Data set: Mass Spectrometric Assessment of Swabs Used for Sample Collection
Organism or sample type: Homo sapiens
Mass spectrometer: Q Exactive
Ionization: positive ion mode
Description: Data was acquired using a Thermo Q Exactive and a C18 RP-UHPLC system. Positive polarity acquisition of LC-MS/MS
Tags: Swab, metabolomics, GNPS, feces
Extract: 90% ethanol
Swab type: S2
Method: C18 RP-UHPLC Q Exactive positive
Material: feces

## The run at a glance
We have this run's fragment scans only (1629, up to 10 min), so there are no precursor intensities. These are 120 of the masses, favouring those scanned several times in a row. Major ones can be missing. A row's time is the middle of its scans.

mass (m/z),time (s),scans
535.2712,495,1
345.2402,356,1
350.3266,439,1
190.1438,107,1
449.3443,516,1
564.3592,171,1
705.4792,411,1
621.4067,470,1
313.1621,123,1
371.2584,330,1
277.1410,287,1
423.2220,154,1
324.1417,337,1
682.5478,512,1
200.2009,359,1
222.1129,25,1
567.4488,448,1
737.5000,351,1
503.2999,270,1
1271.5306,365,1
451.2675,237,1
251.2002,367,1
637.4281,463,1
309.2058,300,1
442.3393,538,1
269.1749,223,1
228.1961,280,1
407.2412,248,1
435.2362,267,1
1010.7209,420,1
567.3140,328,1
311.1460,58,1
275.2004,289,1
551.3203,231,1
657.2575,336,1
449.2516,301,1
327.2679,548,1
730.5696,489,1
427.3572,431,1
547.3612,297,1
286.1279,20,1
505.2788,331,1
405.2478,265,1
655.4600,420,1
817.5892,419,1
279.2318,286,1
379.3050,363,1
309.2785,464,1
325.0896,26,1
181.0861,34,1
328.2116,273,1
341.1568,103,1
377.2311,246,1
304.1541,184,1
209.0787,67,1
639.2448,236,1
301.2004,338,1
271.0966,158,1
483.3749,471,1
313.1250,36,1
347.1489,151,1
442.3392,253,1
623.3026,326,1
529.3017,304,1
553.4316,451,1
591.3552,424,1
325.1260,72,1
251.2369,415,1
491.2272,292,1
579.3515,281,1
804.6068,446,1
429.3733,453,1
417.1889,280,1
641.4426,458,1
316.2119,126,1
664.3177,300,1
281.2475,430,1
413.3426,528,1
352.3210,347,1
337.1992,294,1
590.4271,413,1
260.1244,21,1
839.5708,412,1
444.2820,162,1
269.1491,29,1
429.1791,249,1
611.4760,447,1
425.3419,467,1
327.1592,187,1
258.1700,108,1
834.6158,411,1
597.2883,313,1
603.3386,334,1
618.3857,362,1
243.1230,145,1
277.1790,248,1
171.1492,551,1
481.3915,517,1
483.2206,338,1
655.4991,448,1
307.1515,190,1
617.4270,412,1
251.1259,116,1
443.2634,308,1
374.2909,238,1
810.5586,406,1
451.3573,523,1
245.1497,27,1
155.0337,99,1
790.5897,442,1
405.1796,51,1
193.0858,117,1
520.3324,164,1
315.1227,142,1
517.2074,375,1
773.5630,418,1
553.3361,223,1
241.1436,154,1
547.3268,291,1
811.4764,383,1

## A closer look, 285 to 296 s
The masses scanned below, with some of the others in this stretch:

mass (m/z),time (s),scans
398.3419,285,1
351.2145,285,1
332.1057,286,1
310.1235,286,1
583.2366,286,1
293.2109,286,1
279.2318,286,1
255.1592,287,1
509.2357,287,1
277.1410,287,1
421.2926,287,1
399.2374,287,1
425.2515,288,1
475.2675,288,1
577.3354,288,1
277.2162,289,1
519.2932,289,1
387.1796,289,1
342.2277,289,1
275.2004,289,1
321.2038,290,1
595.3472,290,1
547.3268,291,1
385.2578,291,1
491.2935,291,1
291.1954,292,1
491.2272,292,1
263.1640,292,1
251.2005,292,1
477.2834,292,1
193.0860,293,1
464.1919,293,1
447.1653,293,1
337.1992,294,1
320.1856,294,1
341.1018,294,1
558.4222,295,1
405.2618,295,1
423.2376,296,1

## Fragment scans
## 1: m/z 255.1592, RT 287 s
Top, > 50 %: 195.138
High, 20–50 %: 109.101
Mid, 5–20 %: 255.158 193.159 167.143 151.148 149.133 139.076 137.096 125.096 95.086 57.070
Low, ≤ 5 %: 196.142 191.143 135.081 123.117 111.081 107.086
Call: Composition C14H23O4+; not identified further. Estimated probability 0.99.
Annotated peaks: 255.158 = C14H23O4+ precursor; 195.138 = C12H19O2+ (C2H4O2 lost); 193.159 = C13H21O+ (CH2O3 lost); 191.143 = C13H19O+ (CH2O2 + H2O lost); 167.143 = C11H19O+ (C3H4O3 lost); 151.148 = C11H19+; 149.133 = C11H17+; 139.076 = C8H11O2+; 137.096 = C9H13O+; 135.081 = C9H11O+; 125.096 = C8H13O+; 111.081 = C7H11O+; 109.101 = C8H13+; 95.086 = C7H11+; 57.070 = C4H9+

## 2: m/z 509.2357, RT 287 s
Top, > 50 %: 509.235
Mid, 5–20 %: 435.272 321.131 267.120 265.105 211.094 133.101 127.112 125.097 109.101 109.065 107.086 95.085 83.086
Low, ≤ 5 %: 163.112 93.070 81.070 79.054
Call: Small ions: 163.112 C11H15O+, 133.101 C10H13+, 127.112 C8H15O+, 125.097 C8H13O+, 109.101 C8H13+, 109.065 C7H9O+, 107.086 C8H11+, 95.085 C7H11+, 93.070 C7H9+, 83.086 C6H11+, 81.070 C6H9+, 79.054 C6H7+. Formula candidates: C24H38NaO10+ 0.24. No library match.

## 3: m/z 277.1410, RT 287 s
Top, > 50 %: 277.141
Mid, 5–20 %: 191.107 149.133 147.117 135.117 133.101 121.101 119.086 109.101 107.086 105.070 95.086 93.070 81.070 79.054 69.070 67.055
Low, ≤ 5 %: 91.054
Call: Ion C14H22NaO4+, likely [M+Na]+ of C14H22O4; structure open. Estimated probability 0.88.
Annotated peaks: 277.141 = C14H22NaO4+ precursor; 191.107 = C12H15O2+; 149.133 = C11H17+; 147.117 = C11H15+; 135.117 = C10H15+; 133.101 = C10H13+; 121.101 = C9H13+; 119.086 = C9H11+; 109.101 = C8H13+; 107.086 = C8H11+; 105.070 = C8H9+; 95.086 = C7H11+; 93.070 = C7H9+; 91.054 = C7H7+; 81.070 = C6H9+; 79.054 = C6H7+; 69.070 = C5H9+; 67.055 = C5H7+

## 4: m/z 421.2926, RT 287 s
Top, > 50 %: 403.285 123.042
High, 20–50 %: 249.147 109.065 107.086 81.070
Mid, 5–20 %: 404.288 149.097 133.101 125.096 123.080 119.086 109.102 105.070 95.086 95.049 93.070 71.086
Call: Small ions: 133.101 C10H13+, 125.096 C8H13O+, 123.080 C8H11O+, 119.086 C9H11+, 109.102 C8H13+, 109.065 C7H9O+, 107.086 C8H11+, 105.070 C8H9+, 95.086 C7H11+, 95.049 C6H7O+, 93.070 C7H9+, 81.070 C6H9+, 71.086 C5H11+. No confident formula. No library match.

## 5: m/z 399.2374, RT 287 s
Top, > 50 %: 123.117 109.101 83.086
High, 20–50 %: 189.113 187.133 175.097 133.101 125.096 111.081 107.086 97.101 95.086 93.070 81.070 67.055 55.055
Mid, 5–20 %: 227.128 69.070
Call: Ion C21H35O7+, likely [M+H]+ of C21H34O7; structure open. A better scan would help confirm this. Estimated probability 0.79.
Annotated peaks: 227.128 = C12H19O4+; 189.113 = C9H17O4+; 187.133 = C10H19O3+; 175.097 = C8H15O4+; 133.101 = C10H13+; 125.096 = C8H13O+; 123.117 = C9H15+; 111.081 = C7H11O+; 109.101 = C8H13+; 107.086 = C8H11+; 97.101 = C7H13+; 95.086 = C7H11+; 93.070 = C7H9+; 83.086 = C6H11+; 81.070 = C6H9+; 69.070 = C5H9+; 67.055 = C5H7+; 55.055 = C4H7+

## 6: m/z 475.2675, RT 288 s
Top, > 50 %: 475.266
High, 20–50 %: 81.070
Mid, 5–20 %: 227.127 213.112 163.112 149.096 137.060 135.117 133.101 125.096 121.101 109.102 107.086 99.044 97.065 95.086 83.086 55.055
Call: Best ion formula, uncertain: C25H40NaO7+. Another ion of the same compound would help confirm this. Estimated probability 0.61.
Annotated peaks: 475.266 = C25H40NaO7+ precursor; 227.127 = C12H19O4+; 213.112 = C11H17O4+; 163.112 = C11H15O+; 149.096 = C10H13O+; 137.060 = C8H9O2+; 135.117 = C10H15+; 133.101 = C10H13+; 125.096 = C8H13O+; 121.101 = C9H13+; 109.102 = C8H13+; 107.086 = C8H11+; 99.044 = C5H7O2+; 97.065 = C6H9O+; 95.086 = C7H11+; 83.086 = C6H11+; 81.070 = C6H9+; 55.055 = C4H7+

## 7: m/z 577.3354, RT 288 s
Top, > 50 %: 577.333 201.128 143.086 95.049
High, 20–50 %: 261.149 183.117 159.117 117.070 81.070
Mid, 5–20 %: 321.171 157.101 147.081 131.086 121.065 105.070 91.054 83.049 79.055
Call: Small ions: 159.117 C12H15+, 157.101 C12H13+, 143.086 C11H11+, 131.086 C10H11+, 121.065 C8H9O+, 117.070 C9H9+, 105.070 C8H9+, 95.049 C6H7O+, 91.054 C7H7+, 83.049 C5H7O+, 81.070 C6H9+, 79.055 C6H7+. Formula candidates: C32H49O9+ 0.24. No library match.

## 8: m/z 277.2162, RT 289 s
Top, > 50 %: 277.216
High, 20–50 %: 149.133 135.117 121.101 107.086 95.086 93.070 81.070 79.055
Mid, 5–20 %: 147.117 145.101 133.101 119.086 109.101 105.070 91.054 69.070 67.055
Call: Composition C18H29O2+; not identified further. Estimated probability 1.00.
Annotated peaks: 277.216 = C18H29O2+ precursor; 149.133 = C11H17+; 147.117 = C11H15+; 145.101 = C11H13+; 135.117 = C10H15+; 133.101 = C10H13+; 121.101 = C9H13+; 119.086 = C9H11+; 109.101 = C8H13+; 107.086 = C8H11+; 105.070 = C8H9+; 95.086 = C7H11+; 93.070 = C7H9+; 91.054 = C7H7+; 81.070 = C6H9+; 79.055 = C6H7+; 69.070 = C5H9+; 67.055 = C5H7+

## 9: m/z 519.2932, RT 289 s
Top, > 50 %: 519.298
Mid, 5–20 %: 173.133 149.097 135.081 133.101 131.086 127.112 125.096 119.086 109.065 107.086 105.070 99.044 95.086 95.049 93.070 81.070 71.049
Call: Small ions: 173.133 C13H17+, 149.097 C10H13O+, 135.081 C9H11O+, 133.101 C10H13+, 131.086 C10H11+, 127.112 C8H15O+, 125.096 C8H13O+, 119.086 C9H11+, 109.065 C7H9O+, 107.086 C8H11+, 105.070 C8H9+, 99.044 C5H7O2+, 95.086 C7H11+, 95.049 C6H7O+, 93.070 C7H9+, 81.070 C6H9+, 71.049 C4H7O+. Formula candidates: C29H43O8+ 0.13; C27H44NaO8+ 0.11. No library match.

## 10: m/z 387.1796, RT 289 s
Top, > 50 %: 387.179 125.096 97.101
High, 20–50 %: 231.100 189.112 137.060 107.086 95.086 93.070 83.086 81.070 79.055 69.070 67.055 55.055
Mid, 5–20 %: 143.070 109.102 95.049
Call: Formula candidates: C22H27O6+ 0.78. If C22H27O6+: fragment formulas: 189.112 C9H17O4+, 143.070 C7H11O3+, 137.060 C8H9O2+, 125.096 C8H13O+, 109.102 C8H13+, 107.086 C8H11+, 97.101 C7H13+, 95.086 C7H11+, 95.049 C6H7O+, 93.070 C7H9+, 83.086 C6H11+, 81.070 C6H9+, 79.055 C6H7+, 69.070 C5H9+, 67.055 C5H7+, 55.055 C4H7+. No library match.

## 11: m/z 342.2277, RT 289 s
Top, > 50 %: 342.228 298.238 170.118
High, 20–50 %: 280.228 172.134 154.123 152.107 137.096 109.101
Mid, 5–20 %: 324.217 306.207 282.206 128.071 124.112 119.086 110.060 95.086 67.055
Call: Composition C18H32NO5+; not identified further. Estimated probability 0.99.
Annotated peaks: 342.228 = C18H32NO5+ precursor; 324.217 = C18H30NO4+ (H2O lost); 306.207 = C18H28NO3+ (2 H2O lost); 298.238 = C17H32NO3+ (CO2 lost); 282.206 = C16H28NO3+ (C2H4O2 lost); 280.228 = C17H30NO2+ (CH2O3 lost); 172.134 = C9H18NO2+; 170.118 = C9H16NO2+; 154.123 = C9H16NO+; 152.107 = C9H14NO+; 137.096 = C9H13O+; 128.071 = C6H10NO2+; 124.112 = C8H14N+; 119.086 = C9H11+; 110.060 = C6H8NO+; 109.101 = C8H13+; 95.086 = C7H11+; 67.055 = C5H7+

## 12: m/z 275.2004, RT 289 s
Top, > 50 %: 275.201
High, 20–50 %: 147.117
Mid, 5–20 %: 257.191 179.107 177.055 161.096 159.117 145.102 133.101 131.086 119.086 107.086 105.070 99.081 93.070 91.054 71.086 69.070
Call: Composition C18H27O2+; not identified further. Estimated probability 1.00. Likely class: Fatty Acyls.
Annotated peaks: 275.201 = C18H27O2+ precursor; 257.191 = C18H25O+ (H2O lost); 179.107 = C11H15O2+ (C7H12 lost); 161.096 = C11H13O+; 159.117 = C12H15+; 147.117 = C11H15+; 145.102 = C11H13+; 133.101 = C10H13+; 131.086 = C10H11+; 119.086 = C9H11+; 107.086 = C8H11+; 105.070 = C8H9+; 99.081 = C6H11O+; 93.070 = C7H9+; 91.054 = C7H7+; 71.086 = C5H11+; 69.070 = C5H9+

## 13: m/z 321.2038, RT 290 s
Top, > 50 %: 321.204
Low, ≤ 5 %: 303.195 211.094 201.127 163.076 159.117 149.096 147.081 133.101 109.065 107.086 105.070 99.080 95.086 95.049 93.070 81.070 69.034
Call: Best ion formula, uncertain: C17H30NaO4+. Another ion of the same compound would help confirm this. Estimated probability 0.75.
Annotated peaks: 321.204 = C17H30NaO4+ precursor; 211.094 = C9H16NaO4+; 201.127 = C14H17O+; 163.076 = C10H11O2+; 159.117 = C12H15+; 149.096 = C10H13O+; 147.081 = C10H11O+; 133.101 = C10H13+; 109.065 = C7H9O+; 107.086 = C8H11+; 105.070 = C8H9+; 99.080 = C6H11O+; 95.086 = C7H11+; 95.049 = C6H7O+; 93.070 = C7H9+; 81.070 = C6H9+; 69.034 = C4H5O+

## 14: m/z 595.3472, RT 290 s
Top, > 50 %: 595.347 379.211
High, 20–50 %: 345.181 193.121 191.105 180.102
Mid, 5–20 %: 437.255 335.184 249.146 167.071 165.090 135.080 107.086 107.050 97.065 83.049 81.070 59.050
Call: Small ions: 167.071 C9H11O3+, 107.086 C8H11+, 107.050 C7H7O+, 83.049 C5H7O+, 81.070 C6H9+, 59.050 C3H7O+. No confident formula. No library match.

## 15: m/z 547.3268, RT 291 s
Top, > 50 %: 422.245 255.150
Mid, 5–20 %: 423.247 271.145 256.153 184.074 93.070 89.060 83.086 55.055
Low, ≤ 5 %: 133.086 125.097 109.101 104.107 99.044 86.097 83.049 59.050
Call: Ion C32H43N4O4+, likely [M+H]+ of C32H42N4O4; structure open. A better scan would help confirm this. Estimated probability 0.72.
Annotated peaks: 422.245 = C25H32N3O3+; 271.145 = C16H19N2O2+; 255.150 = C16H19N2O+; 93.070 = C7H9+; 83.086 = C6H11+; 55.055 = C4H7+

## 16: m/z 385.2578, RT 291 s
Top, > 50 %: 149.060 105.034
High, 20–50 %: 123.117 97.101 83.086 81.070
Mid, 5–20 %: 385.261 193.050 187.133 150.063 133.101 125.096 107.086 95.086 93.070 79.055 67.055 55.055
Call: Best ion formula, uncertain: C21H37O6+. Estimated probability 0.81.
Annotated peaks: 385.261 = C21H37O6+ precursor; 193.050 = C10H9O4+; 187.133 = C10H19O3+; 149.060 = C9H9O2+; 133.101 = C10H13+; 125.096 = C8H13O+; 123.117 = C9H15+; 107.086 = C8H11+; 105.034 = C7H5O+; 97.101 = C7H13+; 95.086 = C7H11+; 93.070 = C7H9+; 83.086 = C6H11+; 81.070 = C6H9+; 79.055 = C6H7+; 67.055 = C5H7+; 55.055 = C4H7+

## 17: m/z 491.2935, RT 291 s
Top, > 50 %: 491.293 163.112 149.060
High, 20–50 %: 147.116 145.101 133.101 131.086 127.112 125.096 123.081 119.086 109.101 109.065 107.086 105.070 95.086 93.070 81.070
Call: Small ions: 163.112 C11H15O+, 145.101 C11H13+, 133.101 C10H13+, 131.086 C10H11+, 127.112 C8H15O+, 125.096 C8H13O+, 123.081 C8H11O+, 119.086 C9H11+, 109.101 C8H13+, 109.065 C7H9O+, 107.086 C8H11+, 105.070 C8H9+, 95.086 C7H11+, 93.070 C7H9+, 81.070 C6H9+. No confident formula. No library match.

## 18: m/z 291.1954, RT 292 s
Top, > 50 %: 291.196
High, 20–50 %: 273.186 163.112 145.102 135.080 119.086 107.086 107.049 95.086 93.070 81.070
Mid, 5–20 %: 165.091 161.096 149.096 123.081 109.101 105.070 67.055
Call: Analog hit: FA 18:4 | [M+H]+ | delta +13.9793 | +O -H2. So [M+H]+ of C18H26O3. Most simply CH2 oxidized to a carbonyl, position undetermined. The scaffold is a hypothesis.
Annotated peaks: 291.196 = C18H27O3+ precursor; 273.186 = C18H25O2+ (H2O lost); 165.091 = C10H13O2+; 163.112 = C11H15O+; 161.096 = C11H13O+; 149.096 = C10H13O+; 145.102 = C11H13+; 135.080 = C9H11O+; 123.081 = C8H11O+; 119.086 = C9H11+; 109.101 = C8H13+; 107.086 = C8H11+; 107.049 = C7H7O+; 105.070 = C8H9+; 95.086 = C7H11+; 93.070 = C7H9+; 81.070 = C6H9+; 67.055 = C5H7+

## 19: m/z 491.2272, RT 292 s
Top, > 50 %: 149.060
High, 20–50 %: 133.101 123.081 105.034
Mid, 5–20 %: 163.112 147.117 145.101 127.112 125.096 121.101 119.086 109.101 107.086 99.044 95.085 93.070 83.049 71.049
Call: Formula candidates: C26H35O9+ 0.86. The first would be C26H34O9 as [M+H]+. If C26H35O9+: fragments: 163.112 C11H15O+, 149.060 C9H9O2+, 147.117 C11H15+, 145.101 C11H13+, 133.101 C10H13+, 127.112 C8H15O+, 125.096 C8H13O+, 123.081 C8H11O+, 121.101 C9H13+, 119.086 C9H11+, 109.101 C8H13+, 107.086 C8H11+, 105.034 C7H5O+, 99.044 C5H7O2+, 95.085 C7H11+, 93.070 C7H9+, 83.049 C5H7O+, 71.049 C4H7O+. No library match.

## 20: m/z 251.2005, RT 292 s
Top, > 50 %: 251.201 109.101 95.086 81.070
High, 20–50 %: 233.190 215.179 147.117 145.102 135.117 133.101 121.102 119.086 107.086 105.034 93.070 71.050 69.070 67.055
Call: Composition C16H27O2+; not identified further. Estimated probability 1.00. Likely class: Fatty Acyls.
Annotated peaks: 251.201 = C16H27O2+ precursor; 233.190 = C16H25O+ (H2O lost); 215.179 = C16H23+ (2 H2O lost); 147.117 = C11H15+; 135.117 = C10H15+; 133.101 = C10H13+; 121.102 = C9H13+; 119.086 = C9H11+; 109.101 = C8H13+; 107.086 = C8H11+; 105.034 = C7H5O+; 95.086 = C7H11+; 93.070 = C7H9+; 81.070 = C6H9+; 71.050 = C4H7O+; 69.070 = C5H9+; 67.055 = C5H7+

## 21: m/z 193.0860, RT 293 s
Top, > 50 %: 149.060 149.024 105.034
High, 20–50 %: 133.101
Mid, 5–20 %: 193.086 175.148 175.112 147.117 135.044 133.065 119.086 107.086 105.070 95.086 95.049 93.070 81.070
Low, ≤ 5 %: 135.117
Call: Composition C11H13O3+; not identified further. Estimated probability 0.99.
Annotated peaks: 193.086 = C11H13O3+ precursor; 149.060 = C9H9O2+ (C2H4O lost); 149.024 = C8H5O3+ (C3H8 lost); 135.044 = C8H7O2+ (C3H6O lost); 133.065 = C9H9O+ (C2H4O2 lost); 119.086 = C9H11+ (C2H2O3 lost); 107.086 = C8H11+ (C3H2O3 lost); 105.070 = C8H9+ (C3H4O3 lost); 105.034 = C7H5O+ (C4H8O2 lost); 95.086 = C7H11+ (C4H2O3 lost); 95.049 = C6H7O+ (C5H6O2 lost); 93.070 = C7H9+; 81.070 = C6H9+

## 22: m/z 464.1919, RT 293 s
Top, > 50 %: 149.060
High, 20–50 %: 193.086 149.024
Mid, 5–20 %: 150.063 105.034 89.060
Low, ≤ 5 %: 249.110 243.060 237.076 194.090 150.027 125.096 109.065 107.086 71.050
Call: Ion C23H30NO9+, likely [M+NH4]+ of C23H26O9; structure open. Estimated probability 0.99. Likely class: Benzene and substituted derivatives.
Possible structures for C23H26O9 [M+NH4]+ (probability): O=C(OCCOCCOC(=O)c1ccccc1C(=O)OCCOCCO)c1ccccc1 (in silico): 0.23; other: 0.77
Annotated peaks: 193.086 = C11H13O3+; 149.060 = C9H9O2+; 149.024 = C8H5O3+; 105.034 = C7H5O+; 89.060 = C4H9O2+

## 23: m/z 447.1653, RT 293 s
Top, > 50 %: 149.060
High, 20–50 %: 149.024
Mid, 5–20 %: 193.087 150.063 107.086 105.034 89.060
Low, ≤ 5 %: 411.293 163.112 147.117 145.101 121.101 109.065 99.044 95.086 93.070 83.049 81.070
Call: Elutes with scan 22, and together they fit one molecule, C23H26O9, as [M+NH4]+ there and [M+H]+ here. That would make the ion C23H27O9+.
Annotated peaks: 193.087 = C11H13O3+; 149.060 = C9H9O2+; 149.024 = C8H5O3+; 145.101 = C11H13+; 107.086 = C8H11+; 105.034 = C7H5O+; 89.060 = C4H9O2+

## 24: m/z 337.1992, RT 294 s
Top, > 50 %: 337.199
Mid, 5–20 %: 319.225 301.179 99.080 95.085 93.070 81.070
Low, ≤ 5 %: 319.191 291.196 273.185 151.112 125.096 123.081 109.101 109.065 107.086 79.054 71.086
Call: Best ion formula, uncertain: C17H30NaO5+. Another ion of the same compound would help confirm this. Estimated probability 0.73.
Annotated peaks: 337.199 = C17H30NaO5+ precursor; 151.112 = C10H15O+; 125.096 = C8H13O+; 123.081 = C8H11O+; 109.101 = C8H13+; 109.065 = C7H9O+; 107.086 = C8H11+; 99.080 = C6H11O+; 95.085 = C7H11+; 93.070 = C7H9+; 81.070 = C6H9+; 79.054 = C6H7+; 71.086 = C5H11+

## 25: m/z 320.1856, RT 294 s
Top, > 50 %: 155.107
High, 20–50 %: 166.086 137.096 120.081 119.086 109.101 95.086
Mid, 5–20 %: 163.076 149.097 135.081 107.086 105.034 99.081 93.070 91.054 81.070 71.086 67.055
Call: Composition C18H26NO4+; not identified further. Estimated probability 0.99.
Annotated peaks: 166.086 = C9H12NO2+; 163.076 = C10H11O2+; 155.107 = C9H15O2+; 149.097 = C10H13O+; 137.096 = C9H13O+; 135.081 = C9H11O+; 120.081 = C8H10N+; 119.086 = C9H11+; 109.101 = C8H13+; 107.086 = C8H11+; 105.034 = C7H5O+; 99.081 = C6H11O+; 95.086 = C7H11+; 93.070 = C7H9+; 91.054 = C7H7+; 81.070 = C6H9+; 71.086 = C5H11+; 67.055 = C5H7+

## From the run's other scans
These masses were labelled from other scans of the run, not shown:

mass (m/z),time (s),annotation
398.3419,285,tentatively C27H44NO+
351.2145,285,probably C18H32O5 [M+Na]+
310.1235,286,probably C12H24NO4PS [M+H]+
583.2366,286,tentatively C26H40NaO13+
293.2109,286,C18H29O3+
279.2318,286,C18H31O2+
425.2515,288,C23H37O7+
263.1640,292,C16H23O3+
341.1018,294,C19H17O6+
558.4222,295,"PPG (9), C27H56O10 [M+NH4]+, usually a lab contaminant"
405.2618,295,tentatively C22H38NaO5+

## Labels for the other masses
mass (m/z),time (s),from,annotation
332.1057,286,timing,probably [M+Na]+ of the molecule that gives 310.1235 (C12H24NO4PS)
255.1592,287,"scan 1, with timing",probably [M+H]+ of the molecule that gives 277.1410 (C14H22O4)
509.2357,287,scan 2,not assigned
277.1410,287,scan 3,probably C14H22O4 [M+Na]+
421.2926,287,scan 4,not assigned
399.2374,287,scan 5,probably C21H34O7 [M+H]+
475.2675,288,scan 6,tentatively C25H40NaO7+
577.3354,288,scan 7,not assigned
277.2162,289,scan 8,C18H29O2+
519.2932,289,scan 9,not assigned
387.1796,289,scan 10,not assigned
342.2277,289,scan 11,C18H32NO5+
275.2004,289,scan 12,C18H27O2+
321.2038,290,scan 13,tentatively C17H30NaO4+
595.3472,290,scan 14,not assigned
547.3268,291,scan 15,probably C32H42N4O4 [M+H]+
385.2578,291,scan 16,tentatively C21H37O6+
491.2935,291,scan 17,not assigned
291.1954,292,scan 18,probably C18H26O3 [M+H]+
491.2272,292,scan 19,not assigned
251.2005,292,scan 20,C16H27O2+
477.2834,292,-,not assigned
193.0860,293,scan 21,C11H13O3+
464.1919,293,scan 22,probably C23H26O9 [M+NH4]+
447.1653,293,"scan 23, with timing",probably [M+H]+ of the molecule that gives 464.1919 (C23H26O9)
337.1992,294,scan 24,tentatively C17H30NaO5+
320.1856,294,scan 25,C18H26NO4+
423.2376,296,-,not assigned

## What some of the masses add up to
- At 286 s, 2 masses probably come from one molecule, C12H24NO4PS: 310.1235 [M+H]+ and 332.1057 [M+Na]+.
- At 287 s, 2 masses probably come from one molecule, C14H22O4: 277.1410 [M+Na]+ and 255.1592 [M+H]+.
- At 293 s, 2 masses probably come from one molecule, C23H26O9: 464.1919 [M+NH4]+ and 447.1653 [M+H]+.